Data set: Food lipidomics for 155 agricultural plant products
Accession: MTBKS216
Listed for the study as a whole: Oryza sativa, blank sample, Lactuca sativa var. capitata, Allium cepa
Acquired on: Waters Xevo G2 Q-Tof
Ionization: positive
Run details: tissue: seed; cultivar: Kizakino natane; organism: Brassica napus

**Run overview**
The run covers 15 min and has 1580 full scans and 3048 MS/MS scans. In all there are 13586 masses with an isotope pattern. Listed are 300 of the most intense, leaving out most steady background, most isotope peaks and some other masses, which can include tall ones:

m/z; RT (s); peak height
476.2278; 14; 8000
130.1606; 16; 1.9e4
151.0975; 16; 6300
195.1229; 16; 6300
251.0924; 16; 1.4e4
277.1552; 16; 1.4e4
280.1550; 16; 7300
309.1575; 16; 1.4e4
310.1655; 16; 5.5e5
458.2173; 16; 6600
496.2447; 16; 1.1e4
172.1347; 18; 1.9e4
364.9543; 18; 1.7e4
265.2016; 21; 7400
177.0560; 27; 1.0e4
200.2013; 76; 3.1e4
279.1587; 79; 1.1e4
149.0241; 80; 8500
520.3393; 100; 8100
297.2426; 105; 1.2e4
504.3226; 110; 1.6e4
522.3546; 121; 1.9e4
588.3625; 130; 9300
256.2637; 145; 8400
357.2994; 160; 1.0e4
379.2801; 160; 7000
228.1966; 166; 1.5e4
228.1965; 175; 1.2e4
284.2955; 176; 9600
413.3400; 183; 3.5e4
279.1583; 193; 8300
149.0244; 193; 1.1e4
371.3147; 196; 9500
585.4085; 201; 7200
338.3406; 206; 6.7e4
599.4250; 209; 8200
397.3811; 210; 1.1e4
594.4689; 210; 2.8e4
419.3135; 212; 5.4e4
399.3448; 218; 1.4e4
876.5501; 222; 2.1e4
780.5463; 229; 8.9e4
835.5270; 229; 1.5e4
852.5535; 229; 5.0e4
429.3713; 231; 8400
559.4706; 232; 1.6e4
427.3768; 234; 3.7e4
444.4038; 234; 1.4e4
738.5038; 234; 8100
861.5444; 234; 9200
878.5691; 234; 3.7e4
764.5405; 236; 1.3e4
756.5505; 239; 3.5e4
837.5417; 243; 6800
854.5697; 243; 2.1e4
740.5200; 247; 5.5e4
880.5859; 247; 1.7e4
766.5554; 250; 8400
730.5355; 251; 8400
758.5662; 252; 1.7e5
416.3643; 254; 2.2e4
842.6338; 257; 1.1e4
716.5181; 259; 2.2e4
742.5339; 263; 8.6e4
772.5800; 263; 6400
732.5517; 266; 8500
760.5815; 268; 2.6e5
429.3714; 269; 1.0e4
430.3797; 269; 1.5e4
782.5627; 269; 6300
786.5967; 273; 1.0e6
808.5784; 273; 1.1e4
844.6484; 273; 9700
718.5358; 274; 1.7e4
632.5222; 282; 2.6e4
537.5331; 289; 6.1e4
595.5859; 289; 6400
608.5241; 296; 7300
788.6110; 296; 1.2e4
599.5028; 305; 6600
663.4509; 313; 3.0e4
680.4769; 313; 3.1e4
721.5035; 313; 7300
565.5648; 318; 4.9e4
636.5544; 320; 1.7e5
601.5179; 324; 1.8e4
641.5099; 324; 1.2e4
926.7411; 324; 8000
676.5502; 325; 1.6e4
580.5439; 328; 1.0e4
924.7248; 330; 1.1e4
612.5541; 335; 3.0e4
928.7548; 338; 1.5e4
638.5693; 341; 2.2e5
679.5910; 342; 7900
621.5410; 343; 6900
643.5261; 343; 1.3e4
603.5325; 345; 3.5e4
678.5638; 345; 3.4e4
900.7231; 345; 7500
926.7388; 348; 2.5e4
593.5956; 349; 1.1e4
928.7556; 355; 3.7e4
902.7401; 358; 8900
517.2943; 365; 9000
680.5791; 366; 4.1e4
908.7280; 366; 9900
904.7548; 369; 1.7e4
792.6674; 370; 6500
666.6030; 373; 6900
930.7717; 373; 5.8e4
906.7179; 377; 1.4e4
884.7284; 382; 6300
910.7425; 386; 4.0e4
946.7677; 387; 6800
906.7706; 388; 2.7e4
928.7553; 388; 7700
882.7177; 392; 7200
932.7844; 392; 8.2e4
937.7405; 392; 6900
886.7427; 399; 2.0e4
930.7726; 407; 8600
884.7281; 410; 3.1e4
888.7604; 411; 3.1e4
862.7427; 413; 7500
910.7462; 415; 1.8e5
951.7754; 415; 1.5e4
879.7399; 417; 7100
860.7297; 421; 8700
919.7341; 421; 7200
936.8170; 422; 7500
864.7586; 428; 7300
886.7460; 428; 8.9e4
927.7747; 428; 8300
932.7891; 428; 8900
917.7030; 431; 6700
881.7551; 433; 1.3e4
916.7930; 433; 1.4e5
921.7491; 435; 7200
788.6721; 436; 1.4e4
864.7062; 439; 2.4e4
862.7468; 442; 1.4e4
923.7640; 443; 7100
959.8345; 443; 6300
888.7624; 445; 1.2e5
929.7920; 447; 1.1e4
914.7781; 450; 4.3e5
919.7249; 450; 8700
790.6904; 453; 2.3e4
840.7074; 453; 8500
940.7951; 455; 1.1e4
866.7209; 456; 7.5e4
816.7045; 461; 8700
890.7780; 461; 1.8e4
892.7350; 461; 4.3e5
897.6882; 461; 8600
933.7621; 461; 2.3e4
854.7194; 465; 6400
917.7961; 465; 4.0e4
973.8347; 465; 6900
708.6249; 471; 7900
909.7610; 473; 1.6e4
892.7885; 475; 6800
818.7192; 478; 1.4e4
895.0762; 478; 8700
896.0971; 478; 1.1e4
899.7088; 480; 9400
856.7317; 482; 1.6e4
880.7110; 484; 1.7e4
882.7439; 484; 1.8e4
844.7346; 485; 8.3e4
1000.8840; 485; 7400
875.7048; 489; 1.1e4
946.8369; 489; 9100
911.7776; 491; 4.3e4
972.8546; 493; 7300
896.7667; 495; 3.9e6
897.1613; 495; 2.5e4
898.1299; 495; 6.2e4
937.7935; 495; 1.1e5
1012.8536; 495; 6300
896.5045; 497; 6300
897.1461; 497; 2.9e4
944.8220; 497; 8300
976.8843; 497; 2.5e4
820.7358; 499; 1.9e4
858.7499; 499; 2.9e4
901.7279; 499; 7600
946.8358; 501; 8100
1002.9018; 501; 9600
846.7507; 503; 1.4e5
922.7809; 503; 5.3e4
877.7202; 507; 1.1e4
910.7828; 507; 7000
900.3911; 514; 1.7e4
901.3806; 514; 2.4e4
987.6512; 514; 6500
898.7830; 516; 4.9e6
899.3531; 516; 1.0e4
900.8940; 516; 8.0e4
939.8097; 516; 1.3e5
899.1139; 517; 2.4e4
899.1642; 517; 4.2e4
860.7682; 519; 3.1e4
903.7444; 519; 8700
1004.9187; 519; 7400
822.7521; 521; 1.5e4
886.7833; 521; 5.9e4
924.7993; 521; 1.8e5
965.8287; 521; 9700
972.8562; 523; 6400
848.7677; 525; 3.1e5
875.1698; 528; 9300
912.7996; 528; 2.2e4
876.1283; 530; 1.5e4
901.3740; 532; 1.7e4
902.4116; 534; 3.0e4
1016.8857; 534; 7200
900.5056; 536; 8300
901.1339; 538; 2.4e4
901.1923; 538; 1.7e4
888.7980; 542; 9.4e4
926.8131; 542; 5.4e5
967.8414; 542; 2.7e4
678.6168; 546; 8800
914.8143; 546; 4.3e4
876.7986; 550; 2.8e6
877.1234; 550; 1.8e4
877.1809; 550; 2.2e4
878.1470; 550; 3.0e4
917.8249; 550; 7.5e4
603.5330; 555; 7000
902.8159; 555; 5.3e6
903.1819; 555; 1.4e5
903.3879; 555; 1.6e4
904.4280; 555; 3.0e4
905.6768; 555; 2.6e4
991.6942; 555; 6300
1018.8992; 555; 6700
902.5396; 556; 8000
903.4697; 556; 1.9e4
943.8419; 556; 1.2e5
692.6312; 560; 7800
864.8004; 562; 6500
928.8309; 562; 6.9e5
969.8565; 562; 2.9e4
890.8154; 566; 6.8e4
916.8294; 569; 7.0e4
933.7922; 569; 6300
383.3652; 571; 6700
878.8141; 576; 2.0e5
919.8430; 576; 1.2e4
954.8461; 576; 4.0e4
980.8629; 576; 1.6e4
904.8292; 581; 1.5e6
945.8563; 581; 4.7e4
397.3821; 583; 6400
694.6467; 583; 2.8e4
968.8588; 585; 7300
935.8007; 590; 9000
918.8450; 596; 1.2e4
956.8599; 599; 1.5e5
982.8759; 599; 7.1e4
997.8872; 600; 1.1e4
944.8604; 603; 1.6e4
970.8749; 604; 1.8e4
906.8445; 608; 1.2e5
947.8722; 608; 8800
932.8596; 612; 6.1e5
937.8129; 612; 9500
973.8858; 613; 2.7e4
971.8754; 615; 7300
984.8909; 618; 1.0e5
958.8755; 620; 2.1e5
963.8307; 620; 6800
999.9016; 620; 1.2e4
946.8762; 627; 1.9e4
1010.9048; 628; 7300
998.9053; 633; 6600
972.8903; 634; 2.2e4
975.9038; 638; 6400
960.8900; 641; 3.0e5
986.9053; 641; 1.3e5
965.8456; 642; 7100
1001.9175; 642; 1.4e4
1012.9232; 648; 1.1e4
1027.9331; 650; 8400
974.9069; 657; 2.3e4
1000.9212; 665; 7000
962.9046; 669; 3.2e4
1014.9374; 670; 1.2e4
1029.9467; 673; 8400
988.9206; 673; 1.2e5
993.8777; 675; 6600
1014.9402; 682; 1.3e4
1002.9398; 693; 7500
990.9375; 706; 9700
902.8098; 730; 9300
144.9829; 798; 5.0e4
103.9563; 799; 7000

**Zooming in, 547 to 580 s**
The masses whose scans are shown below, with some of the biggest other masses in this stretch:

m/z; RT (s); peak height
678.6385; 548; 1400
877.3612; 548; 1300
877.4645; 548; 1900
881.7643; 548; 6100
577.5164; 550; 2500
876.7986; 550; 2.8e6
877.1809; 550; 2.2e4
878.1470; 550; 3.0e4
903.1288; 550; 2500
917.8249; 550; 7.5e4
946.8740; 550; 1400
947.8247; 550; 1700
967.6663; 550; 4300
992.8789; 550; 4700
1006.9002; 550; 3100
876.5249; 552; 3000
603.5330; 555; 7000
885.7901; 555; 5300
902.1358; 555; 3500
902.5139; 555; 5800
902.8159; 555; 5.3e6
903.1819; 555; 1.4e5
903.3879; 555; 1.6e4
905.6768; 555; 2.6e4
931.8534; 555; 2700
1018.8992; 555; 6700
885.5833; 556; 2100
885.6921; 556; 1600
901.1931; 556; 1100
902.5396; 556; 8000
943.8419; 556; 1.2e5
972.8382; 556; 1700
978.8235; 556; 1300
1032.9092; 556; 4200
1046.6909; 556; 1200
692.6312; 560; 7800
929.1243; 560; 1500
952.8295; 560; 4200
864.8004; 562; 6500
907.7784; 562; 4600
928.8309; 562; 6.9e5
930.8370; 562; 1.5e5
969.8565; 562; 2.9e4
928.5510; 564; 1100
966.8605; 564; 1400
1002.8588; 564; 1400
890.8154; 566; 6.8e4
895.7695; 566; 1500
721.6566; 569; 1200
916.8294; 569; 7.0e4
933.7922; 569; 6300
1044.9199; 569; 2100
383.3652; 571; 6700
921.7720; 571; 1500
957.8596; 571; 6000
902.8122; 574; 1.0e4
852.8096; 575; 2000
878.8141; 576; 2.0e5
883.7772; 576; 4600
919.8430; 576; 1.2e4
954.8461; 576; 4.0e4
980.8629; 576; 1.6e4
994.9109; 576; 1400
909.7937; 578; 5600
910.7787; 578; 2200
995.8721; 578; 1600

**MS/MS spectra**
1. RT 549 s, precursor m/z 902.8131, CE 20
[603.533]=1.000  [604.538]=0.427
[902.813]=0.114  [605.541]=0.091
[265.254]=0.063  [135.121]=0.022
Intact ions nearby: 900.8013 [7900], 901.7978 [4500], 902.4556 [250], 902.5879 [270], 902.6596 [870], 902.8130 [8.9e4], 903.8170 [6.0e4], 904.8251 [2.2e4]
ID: [M+NH4]+ of TG 54:3, C57H104O6 (rule-based lipid annotation).
Peaks: 265.254 = C18H33O+; 603.533 = C39H71O4+; 902.813 = C57H108NO6+ (precursor)

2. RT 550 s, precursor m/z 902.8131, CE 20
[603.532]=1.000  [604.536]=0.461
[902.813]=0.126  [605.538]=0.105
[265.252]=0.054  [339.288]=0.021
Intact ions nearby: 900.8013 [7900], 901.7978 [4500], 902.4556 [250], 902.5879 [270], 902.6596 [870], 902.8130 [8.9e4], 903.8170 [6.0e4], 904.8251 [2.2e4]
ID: Lipid: TG 54:3 (C57H104O6, [M+NH4]+). Only the total of carbons and double bonds is known.
Peaks: 265.252 = C18H33O+; 603.532 = C39H71O4+; 902.813 = C57H108NO6+ (precursor)

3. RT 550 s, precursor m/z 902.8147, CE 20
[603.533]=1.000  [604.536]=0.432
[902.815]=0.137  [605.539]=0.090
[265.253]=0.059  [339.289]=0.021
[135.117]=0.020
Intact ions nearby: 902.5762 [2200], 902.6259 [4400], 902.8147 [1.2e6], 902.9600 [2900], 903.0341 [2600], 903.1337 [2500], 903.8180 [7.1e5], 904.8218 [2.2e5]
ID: Lipid: TG 54:3 (C57H104O6, [M+NH4]+).
Peaks: 265.253 = C18H33O+; 603.533 = C39H71O4+; 902.815 = C57H108NO6+ (precursor)

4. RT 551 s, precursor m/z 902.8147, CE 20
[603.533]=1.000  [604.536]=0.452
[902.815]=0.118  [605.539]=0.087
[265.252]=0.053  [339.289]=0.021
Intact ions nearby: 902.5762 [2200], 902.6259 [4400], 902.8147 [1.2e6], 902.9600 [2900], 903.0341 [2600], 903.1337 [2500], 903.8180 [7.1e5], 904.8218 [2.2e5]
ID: Lipid: TG 54:3 (C57H104O6, [M+NH4]+). Sum composition; the individual chains are not resolved.
Peaks: 265.252 = C18H33O+; 603.533 = C39H71O4+; 902.815 = C57H108NO6+ (precursor)

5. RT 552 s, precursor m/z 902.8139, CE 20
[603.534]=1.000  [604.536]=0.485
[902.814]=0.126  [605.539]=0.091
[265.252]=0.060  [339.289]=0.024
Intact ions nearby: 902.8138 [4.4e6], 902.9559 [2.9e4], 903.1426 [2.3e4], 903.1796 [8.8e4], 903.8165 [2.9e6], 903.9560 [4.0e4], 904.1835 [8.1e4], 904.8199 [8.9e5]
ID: triacylglycerol; TG 54:3; C57H104O6; [M+NH4]+.
Peaks: 265.252 = C18H33O+; 603.534 = C39H71O4+; 902.814 = C57H108NO6+ (precursor)

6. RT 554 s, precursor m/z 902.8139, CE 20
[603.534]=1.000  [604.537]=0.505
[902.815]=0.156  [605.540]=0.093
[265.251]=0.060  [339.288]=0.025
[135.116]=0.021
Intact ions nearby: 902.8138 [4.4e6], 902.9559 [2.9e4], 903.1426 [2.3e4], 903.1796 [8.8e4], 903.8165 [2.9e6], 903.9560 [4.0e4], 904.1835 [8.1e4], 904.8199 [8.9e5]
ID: Lipid: TG 54:3 (C57H104O6, [M+NH4]+).
Peaks: 265.251 = C18H33O+; 603.534 = C39H71O4+; 902.815 = C57H108NO6+ (precursor)

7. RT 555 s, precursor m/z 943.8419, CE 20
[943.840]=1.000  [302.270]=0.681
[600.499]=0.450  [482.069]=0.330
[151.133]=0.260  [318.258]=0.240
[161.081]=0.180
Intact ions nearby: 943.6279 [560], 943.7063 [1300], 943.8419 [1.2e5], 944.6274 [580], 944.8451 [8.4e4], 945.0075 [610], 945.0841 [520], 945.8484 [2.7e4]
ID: Ion formula C59H111N2O6+; adduct and structure open. This ion alone may not settle the call. Confidence 0.97.
Peaks: 161.081 = C7H13O4+; 302.270 = C17H36NO3+; 600.499 = C38H66NO4+; 943.840 = C59H111N2O6+ (precursor)

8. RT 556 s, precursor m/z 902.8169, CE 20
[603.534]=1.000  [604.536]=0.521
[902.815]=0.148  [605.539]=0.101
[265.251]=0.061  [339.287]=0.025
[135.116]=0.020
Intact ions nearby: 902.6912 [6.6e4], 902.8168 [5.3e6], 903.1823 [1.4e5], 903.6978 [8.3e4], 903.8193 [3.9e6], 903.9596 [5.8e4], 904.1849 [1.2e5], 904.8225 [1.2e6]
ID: Level 3: TG 54:3 | C57H104O6 | [M+NH4]+.
Peaks: 603.534 = C39H71O4+; 902.815 = C57H108NO6+ (precursor)

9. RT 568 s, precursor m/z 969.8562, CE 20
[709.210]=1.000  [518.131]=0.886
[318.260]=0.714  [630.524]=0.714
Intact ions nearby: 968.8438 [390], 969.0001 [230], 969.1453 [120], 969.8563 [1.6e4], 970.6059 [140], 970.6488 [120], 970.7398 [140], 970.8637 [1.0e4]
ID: Ion formula C61H113N2O6+; adduct and structure open. This ion alone may not settle the call.

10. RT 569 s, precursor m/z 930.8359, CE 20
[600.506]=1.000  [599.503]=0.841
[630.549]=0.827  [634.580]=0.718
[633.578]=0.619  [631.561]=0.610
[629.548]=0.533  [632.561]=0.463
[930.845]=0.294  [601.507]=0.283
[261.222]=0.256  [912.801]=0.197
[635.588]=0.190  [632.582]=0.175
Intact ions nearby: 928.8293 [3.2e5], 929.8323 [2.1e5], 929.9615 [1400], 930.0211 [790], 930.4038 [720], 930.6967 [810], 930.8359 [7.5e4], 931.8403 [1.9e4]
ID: Ion formula C59H110NO6+; adduct and structure open. Confidence 0.98. Likely class: Glycerolipids. The selected precursor is its M+2 isotope peak.

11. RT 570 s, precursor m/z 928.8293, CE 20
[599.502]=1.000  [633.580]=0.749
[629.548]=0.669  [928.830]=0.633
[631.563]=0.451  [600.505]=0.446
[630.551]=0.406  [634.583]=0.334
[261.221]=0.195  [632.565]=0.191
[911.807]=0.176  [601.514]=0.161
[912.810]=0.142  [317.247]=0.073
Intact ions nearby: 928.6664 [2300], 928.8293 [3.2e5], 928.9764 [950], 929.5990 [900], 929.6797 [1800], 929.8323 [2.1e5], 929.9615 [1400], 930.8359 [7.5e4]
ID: Lipid: TG 56:4 (C59H106O6, [M+NH4]+).
Peaks: 261.221 = C18H29O+; 317.247 = C21H33O2+; 599.502 = C39H67O4+; 629.548 = C41H73O4+; 631.563 = C41H75O4+; 633.580 = C41H77O4+; 911.807 = C59H107O6+ (loss of NH3); 912.810 = C59H108O6+•; 928.830 = C59H110NO6+ (precursor)

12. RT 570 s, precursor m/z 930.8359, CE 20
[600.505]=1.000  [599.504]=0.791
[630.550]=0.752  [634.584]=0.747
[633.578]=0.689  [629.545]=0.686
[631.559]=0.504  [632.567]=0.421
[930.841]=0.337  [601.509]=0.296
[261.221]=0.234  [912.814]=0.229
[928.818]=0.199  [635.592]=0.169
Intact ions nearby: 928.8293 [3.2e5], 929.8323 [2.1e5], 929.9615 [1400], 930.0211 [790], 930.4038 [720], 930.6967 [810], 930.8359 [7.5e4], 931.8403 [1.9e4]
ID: Ion formula C59H110NO6+; adduct and structure open. The selected precursor is its M+2 isotope peak.

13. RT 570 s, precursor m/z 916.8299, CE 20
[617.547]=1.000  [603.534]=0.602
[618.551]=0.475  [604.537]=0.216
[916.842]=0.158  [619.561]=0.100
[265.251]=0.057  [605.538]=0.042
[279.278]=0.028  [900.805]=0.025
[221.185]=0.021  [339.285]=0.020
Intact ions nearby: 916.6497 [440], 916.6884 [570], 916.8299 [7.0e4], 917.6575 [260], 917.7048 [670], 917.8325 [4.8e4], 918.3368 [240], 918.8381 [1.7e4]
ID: Level 3: TG 55:3 | C58H106O6 | [M+NH4]+.
Peaks: 265.251 = C18H33O+; 603.534 = C39H71O4+; 617.547 = C40H73O4+; 916.842 = C58H110NO6+ (precursor)

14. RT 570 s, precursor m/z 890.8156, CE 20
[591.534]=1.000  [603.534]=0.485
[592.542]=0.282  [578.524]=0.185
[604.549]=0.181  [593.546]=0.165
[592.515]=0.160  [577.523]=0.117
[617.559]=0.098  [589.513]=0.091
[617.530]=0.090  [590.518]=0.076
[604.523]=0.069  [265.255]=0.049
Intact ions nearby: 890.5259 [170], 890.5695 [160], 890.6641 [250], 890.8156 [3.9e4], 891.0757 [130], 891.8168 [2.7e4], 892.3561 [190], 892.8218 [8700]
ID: triacylglycerol; TG 53:2; C56H104O6; [M+NH4]+. Sum composition; the individual chains are not resolved.
Peaks: 590.518 = C37H68NO4+; 591.534 = C38H71O4+; 603.534 = C39H71O4+; 604.549 = C35H74NO6+

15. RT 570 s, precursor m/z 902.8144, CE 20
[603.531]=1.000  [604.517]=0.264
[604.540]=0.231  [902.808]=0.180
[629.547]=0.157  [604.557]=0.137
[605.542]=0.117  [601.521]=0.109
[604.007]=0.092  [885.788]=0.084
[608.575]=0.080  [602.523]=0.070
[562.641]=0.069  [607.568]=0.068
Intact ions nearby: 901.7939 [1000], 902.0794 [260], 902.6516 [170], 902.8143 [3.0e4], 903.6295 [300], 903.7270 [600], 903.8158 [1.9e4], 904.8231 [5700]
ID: Level 3: TG 54:3 | C57H104O6 | [M+NH4]+.
Peaks: 601.521 = C39H69O4+; 603.531 = C39H71O4+; 604.540 = C39H72O4+•; 607.568 = C39H75O4+; 629.547 = C41H73O4+; 885.788 = C57H105O6+ (loss of NH3); 902.808 = C57H108NO6+ (precursor)

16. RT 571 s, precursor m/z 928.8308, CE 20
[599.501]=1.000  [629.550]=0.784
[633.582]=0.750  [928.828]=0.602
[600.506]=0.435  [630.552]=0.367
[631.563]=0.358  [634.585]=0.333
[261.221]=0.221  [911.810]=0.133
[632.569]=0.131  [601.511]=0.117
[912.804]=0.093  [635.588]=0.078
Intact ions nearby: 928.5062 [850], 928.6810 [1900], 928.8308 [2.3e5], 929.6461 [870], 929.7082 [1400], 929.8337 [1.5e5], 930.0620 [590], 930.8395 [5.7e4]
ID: Lipid: TG 56:4 (C59H106O6, [M+NH4]+).
Peaks: 261.221 = C18H29O+; 599.501 = C39H67O4+; 629.550 = C41H73O4+; 631.563 = C41H75O4+; 633.582 = C41H77O4+; 911.810 = C59H107O6+ (loss of NH3); 912.804 = C58H106NO6+ (loss of CH4); 928.828 = C59H110NO6+ (precursor)

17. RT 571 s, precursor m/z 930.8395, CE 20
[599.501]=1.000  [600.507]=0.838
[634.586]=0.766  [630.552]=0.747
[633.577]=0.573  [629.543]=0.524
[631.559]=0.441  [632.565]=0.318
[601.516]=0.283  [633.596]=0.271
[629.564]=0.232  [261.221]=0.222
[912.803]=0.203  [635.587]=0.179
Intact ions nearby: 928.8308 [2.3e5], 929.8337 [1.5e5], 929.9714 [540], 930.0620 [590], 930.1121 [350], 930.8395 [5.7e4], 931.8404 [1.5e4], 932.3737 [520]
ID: Ion formula C59H110NO6+; adduct and structure open. The selected precursor is its M+2 isotope peak.

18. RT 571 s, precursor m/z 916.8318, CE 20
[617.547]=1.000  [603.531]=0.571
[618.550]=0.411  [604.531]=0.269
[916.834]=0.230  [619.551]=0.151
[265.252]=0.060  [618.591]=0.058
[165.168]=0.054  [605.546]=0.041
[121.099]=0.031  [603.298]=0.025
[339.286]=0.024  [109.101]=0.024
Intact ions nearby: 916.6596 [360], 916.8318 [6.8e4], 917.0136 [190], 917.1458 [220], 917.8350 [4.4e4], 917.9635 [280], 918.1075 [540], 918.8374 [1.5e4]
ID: Ion formula C58H110NO6+; adduct and structure open. Confidence 0.99. Likely class: Glycerolipids.
Peaks: 265.252 = C18H33O+; 603.531 = C39H71O4+; 604.531 = C38H70NO4+; 617.547 = C40H73O4+; 916.834 = C58H110NO6+ (precursor)

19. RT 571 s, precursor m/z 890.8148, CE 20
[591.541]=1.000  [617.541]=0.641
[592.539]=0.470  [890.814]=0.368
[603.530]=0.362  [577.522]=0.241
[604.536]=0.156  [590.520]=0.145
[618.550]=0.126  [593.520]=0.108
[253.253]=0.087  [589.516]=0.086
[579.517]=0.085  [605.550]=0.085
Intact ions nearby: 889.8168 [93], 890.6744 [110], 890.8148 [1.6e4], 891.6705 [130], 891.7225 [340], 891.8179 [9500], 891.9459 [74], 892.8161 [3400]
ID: Ion formula C56H108NO6+; adduct and structure open. A better scan would help confirm this.

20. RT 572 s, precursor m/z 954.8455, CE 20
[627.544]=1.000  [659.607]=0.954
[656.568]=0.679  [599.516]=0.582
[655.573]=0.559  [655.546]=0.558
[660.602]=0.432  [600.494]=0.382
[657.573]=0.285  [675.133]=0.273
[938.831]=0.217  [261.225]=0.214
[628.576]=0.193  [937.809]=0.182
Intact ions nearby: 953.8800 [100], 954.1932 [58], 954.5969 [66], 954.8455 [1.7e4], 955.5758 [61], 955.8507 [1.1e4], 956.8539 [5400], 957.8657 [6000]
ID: Ion formula C61H112NO6+; adduct and structure open. Confidence 0.96. Likely class: Glycerolipids.
Peaks: 628.576 = C42H76O3+•; 660.602 = C43H80O4+•; 938.831 = C61H110O6+•

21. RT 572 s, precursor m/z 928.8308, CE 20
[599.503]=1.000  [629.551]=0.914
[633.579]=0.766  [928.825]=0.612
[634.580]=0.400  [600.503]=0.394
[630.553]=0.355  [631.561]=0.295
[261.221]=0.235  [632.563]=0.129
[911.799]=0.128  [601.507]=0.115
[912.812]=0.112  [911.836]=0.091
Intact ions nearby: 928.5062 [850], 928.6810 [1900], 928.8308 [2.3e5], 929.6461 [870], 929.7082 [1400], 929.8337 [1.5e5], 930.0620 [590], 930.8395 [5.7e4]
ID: Formula only (level 4): ion C59H110NO6+; adduct uncertain.
Peaks: 261.221 = C18H29O+; 599.503 = C39H67O4+; 629.551 = C41H73O4+; 633.579 = C41H77O4+; 634.580 = C40H76NO4+; 912.812 = C59H108O6+•; 928.825 = C59H110NO6+ (precursor)

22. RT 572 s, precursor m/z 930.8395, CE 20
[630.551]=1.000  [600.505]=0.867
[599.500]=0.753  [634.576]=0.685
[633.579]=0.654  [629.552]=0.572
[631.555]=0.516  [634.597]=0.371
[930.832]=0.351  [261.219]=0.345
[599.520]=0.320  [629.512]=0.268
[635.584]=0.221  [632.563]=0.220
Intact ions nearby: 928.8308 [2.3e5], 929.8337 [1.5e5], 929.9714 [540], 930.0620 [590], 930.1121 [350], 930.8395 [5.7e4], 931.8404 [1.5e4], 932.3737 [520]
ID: Ion formula C59H110NO6+; adduct and structure open. Confidence 0.95. Likely class: Glycerolipids. The selected precursor is its M+2 isotope peak.

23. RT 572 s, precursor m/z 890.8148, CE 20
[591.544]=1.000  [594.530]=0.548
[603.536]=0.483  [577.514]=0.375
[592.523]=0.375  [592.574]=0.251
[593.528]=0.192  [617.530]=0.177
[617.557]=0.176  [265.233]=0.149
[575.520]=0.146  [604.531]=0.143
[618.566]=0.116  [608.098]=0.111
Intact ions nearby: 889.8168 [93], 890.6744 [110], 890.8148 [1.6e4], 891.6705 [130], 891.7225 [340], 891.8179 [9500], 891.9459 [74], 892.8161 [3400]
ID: Ion formula C56H108NO6+; adduct and structure open. A better scan would help confirm this.

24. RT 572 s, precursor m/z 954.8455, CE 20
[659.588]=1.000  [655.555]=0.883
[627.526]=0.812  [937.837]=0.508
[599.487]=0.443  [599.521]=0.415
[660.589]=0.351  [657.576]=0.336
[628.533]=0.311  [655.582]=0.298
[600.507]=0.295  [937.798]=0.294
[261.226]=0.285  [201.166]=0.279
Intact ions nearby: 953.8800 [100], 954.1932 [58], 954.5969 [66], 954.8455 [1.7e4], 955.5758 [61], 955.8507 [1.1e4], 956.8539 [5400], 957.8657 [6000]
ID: Ion formula C61H112NO6+; adduct and structure open.

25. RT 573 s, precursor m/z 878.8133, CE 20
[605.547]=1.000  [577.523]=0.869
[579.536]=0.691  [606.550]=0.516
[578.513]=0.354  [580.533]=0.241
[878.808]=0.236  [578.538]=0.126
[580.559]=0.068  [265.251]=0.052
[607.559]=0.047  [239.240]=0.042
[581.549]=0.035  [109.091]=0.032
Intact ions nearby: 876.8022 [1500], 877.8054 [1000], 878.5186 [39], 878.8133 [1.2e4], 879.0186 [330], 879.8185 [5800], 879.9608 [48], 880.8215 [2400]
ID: Ion formula C55H108NO6+; adduct and structure open. Confidence 0.97. Likely class: Glycerolipids. A better scan would help confirm this.
Peaks: 578.513 = C36H68NO4+; 579.536 = C37H71O4+; 580.533 = C36H70NO4+; 605.547 = C39H73O4+; 878.808 = C55H108NO6+ (precursor)

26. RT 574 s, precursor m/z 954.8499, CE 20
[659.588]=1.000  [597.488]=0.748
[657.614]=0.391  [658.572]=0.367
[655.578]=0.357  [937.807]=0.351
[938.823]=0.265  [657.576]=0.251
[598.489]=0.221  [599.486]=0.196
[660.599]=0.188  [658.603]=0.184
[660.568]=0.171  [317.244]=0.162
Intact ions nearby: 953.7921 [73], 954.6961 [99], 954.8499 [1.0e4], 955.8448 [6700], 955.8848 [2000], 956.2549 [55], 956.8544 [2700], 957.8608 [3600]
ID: Ion formula C61H112NO6+; adduct and structure open. A better scan would help confirm this.

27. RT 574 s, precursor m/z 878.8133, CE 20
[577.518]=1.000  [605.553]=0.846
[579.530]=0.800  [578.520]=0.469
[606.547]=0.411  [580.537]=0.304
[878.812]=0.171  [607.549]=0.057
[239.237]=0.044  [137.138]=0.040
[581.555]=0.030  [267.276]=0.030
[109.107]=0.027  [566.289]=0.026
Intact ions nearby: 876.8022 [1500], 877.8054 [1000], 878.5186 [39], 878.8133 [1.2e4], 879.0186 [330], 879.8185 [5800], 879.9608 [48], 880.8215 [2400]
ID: Ion formula C55H108NO6+; adduct and structure open. Confidence 0.97. Likely class: Glycerolipids. A better scan would help confirm this.
Peaks: 239.237 = C16H31O+; 577.518 = C37H69O4+; 605.553 = C39H73O4+; 606.547 = C38H72NO4+; 878.812 = C55H108NO6+ (precursor)

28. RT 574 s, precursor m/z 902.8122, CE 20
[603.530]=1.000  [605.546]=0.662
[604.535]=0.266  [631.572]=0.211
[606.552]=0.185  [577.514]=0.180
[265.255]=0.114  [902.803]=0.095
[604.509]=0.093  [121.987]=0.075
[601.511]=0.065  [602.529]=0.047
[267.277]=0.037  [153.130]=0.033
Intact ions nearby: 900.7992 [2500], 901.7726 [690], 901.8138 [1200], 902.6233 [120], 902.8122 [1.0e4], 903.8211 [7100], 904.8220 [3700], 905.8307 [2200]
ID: Ion formula C57H108NO6+; adduct and structure open. A better scan would help confirm this.

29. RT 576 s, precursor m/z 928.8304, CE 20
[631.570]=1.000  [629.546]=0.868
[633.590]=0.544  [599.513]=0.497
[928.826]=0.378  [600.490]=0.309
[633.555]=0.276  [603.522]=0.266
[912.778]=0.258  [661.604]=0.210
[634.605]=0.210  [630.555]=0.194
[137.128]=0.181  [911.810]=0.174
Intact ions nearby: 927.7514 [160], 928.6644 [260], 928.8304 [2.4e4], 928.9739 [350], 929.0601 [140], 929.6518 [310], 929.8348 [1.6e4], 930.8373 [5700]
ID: Ion formula C59H110NO6+; adduct and structure open.

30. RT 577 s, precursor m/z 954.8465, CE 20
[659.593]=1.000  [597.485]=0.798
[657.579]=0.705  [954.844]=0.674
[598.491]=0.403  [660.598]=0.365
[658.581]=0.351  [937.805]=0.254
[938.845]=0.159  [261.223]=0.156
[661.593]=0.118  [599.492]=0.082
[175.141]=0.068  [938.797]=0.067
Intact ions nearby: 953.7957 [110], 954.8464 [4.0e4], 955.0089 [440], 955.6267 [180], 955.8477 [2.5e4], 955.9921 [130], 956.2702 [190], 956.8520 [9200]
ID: Ion formula C61H112NO6+; adduct and structure open. A better scan would help confirm this.

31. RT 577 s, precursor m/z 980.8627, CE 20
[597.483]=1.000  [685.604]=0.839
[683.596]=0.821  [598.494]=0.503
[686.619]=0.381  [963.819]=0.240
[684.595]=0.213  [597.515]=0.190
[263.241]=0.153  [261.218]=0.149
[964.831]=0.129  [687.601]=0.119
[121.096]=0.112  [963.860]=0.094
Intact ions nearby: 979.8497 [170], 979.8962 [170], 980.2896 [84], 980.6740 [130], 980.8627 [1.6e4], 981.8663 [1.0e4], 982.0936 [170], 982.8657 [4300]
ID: Ion formula C63H114NO6+; adduct and structure open. Confidence 0.98. Likely class: Glycerolipids.
Peaks: 597.515 = C39H67NO3+•; 598.494 = C39H66O4+•; 683.596 = C45H79O4+; 684.595 = C44H78NO4+; 685.604 = C44H79NO4+•; 686.619 = C45H82O4+•; 964.831 = C62H110NO6+ (loss of CH4)

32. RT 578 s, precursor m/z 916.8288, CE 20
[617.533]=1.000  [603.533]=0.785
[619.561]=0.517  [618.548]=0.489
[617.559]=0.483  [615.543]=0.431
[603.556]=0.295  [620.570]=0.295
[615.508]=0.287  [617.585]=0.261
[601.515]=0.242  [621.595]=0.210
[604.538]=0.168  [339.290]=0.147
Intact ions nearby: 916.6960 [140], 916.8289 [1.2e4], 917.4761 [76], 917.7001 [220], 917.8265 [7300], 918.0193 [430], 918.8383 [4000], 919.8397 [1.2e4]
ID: Ion formula C58H110NO6+; adduct and structure open. Confidence 0.96. Likely class: Glycerolipids.
Peaks: 339.290 = C21H39O3+; 603.533 = C39H71O4+; 603.556 = C36H75O6+; 617.585 = C41H77O3+; 618.548 = C39H72NO4+

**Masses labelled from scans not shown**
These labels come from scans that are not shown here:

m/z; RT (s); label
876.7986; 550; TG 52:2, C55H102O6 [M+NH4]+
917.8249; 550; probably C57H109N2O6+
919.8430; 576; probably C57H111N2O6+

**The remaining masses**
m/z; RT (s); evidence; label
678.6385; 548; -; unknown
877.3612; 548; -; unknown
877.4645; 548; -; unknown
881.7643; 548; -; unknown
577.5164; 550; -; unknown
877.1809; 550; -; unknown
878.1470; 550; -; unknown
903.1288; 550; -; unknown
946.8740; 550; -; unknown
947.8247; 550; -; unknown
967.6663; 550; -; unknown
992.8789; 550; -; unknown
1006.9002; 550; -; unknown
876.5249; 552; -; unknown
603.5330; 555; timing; probably an in-source fragment of the molecule that gives 902.8159 (TG 54:3)
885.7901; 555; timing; probably [M+H]+ of the molecule that gives 902.8159 (TG 54:3)
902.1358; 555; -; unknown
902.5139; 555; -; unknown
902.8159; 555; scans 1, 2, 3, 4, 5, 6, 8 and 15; TG 54:3, C57H104O6 [M+NH4]+
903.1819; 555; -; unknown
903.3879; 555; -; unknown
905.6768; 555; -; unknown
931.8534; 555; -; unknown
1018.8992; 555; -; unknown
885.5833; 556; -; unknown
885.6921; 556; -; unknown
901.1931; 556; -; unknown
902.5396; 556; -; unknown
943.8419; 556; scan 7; probably C59H111N2O6+
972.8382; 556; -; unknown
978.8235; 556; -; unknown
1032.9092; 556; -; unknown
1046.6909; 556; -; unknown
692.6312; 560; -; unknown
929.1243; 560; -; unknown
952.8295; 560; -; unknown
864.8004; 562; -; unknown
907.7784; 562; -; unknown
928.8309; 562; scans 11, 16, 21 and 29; TG 56:4, C59H106O6 [M+NH4]+
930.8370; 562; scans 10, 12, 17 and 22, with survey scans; probably an isotope peak of 928.8309
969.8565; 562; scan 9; probably C61H113N2O6+
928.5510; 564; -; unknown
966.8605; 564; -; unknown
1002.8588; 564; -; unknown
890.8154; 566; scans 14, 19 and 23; TG 53:2, C56H104O6 [M+NH4]+
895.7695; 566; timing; probably [M+Na]+ of the molecule that gives 890.8154 (TG 53:2)
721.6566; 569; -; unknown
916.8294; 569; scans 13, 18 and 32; TG 55:3, C58H106O6 [M+NH4]+
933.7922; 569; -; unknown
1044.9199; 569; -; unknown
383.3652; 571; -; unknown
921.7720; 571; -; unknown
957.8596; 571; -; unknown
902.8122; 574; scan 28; probably C57H108NO6+
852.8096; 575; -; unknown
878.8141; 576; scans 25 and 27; probably C55H108NO6+
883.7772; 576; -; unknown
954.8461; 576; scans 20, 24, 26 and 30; C61H112NO6+
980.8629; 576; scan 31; C63H114NO6+
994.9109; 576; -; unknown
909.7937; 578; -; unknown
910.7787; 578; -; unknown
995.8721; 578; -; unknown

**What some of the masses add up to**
- At 555 s, 3 masses probably come from one molecule, TG 54:3 (C57H104O6): 902.8159 [M+NH4]+, 885.7901 [M+H]+ and 603.5330 fragment.
- At 566 s, 2 masses probably come from one molecule, TG 53:2 (C56H104O6): 890.8154 [M+NH4]+ and 895.7695 [M+Na]+.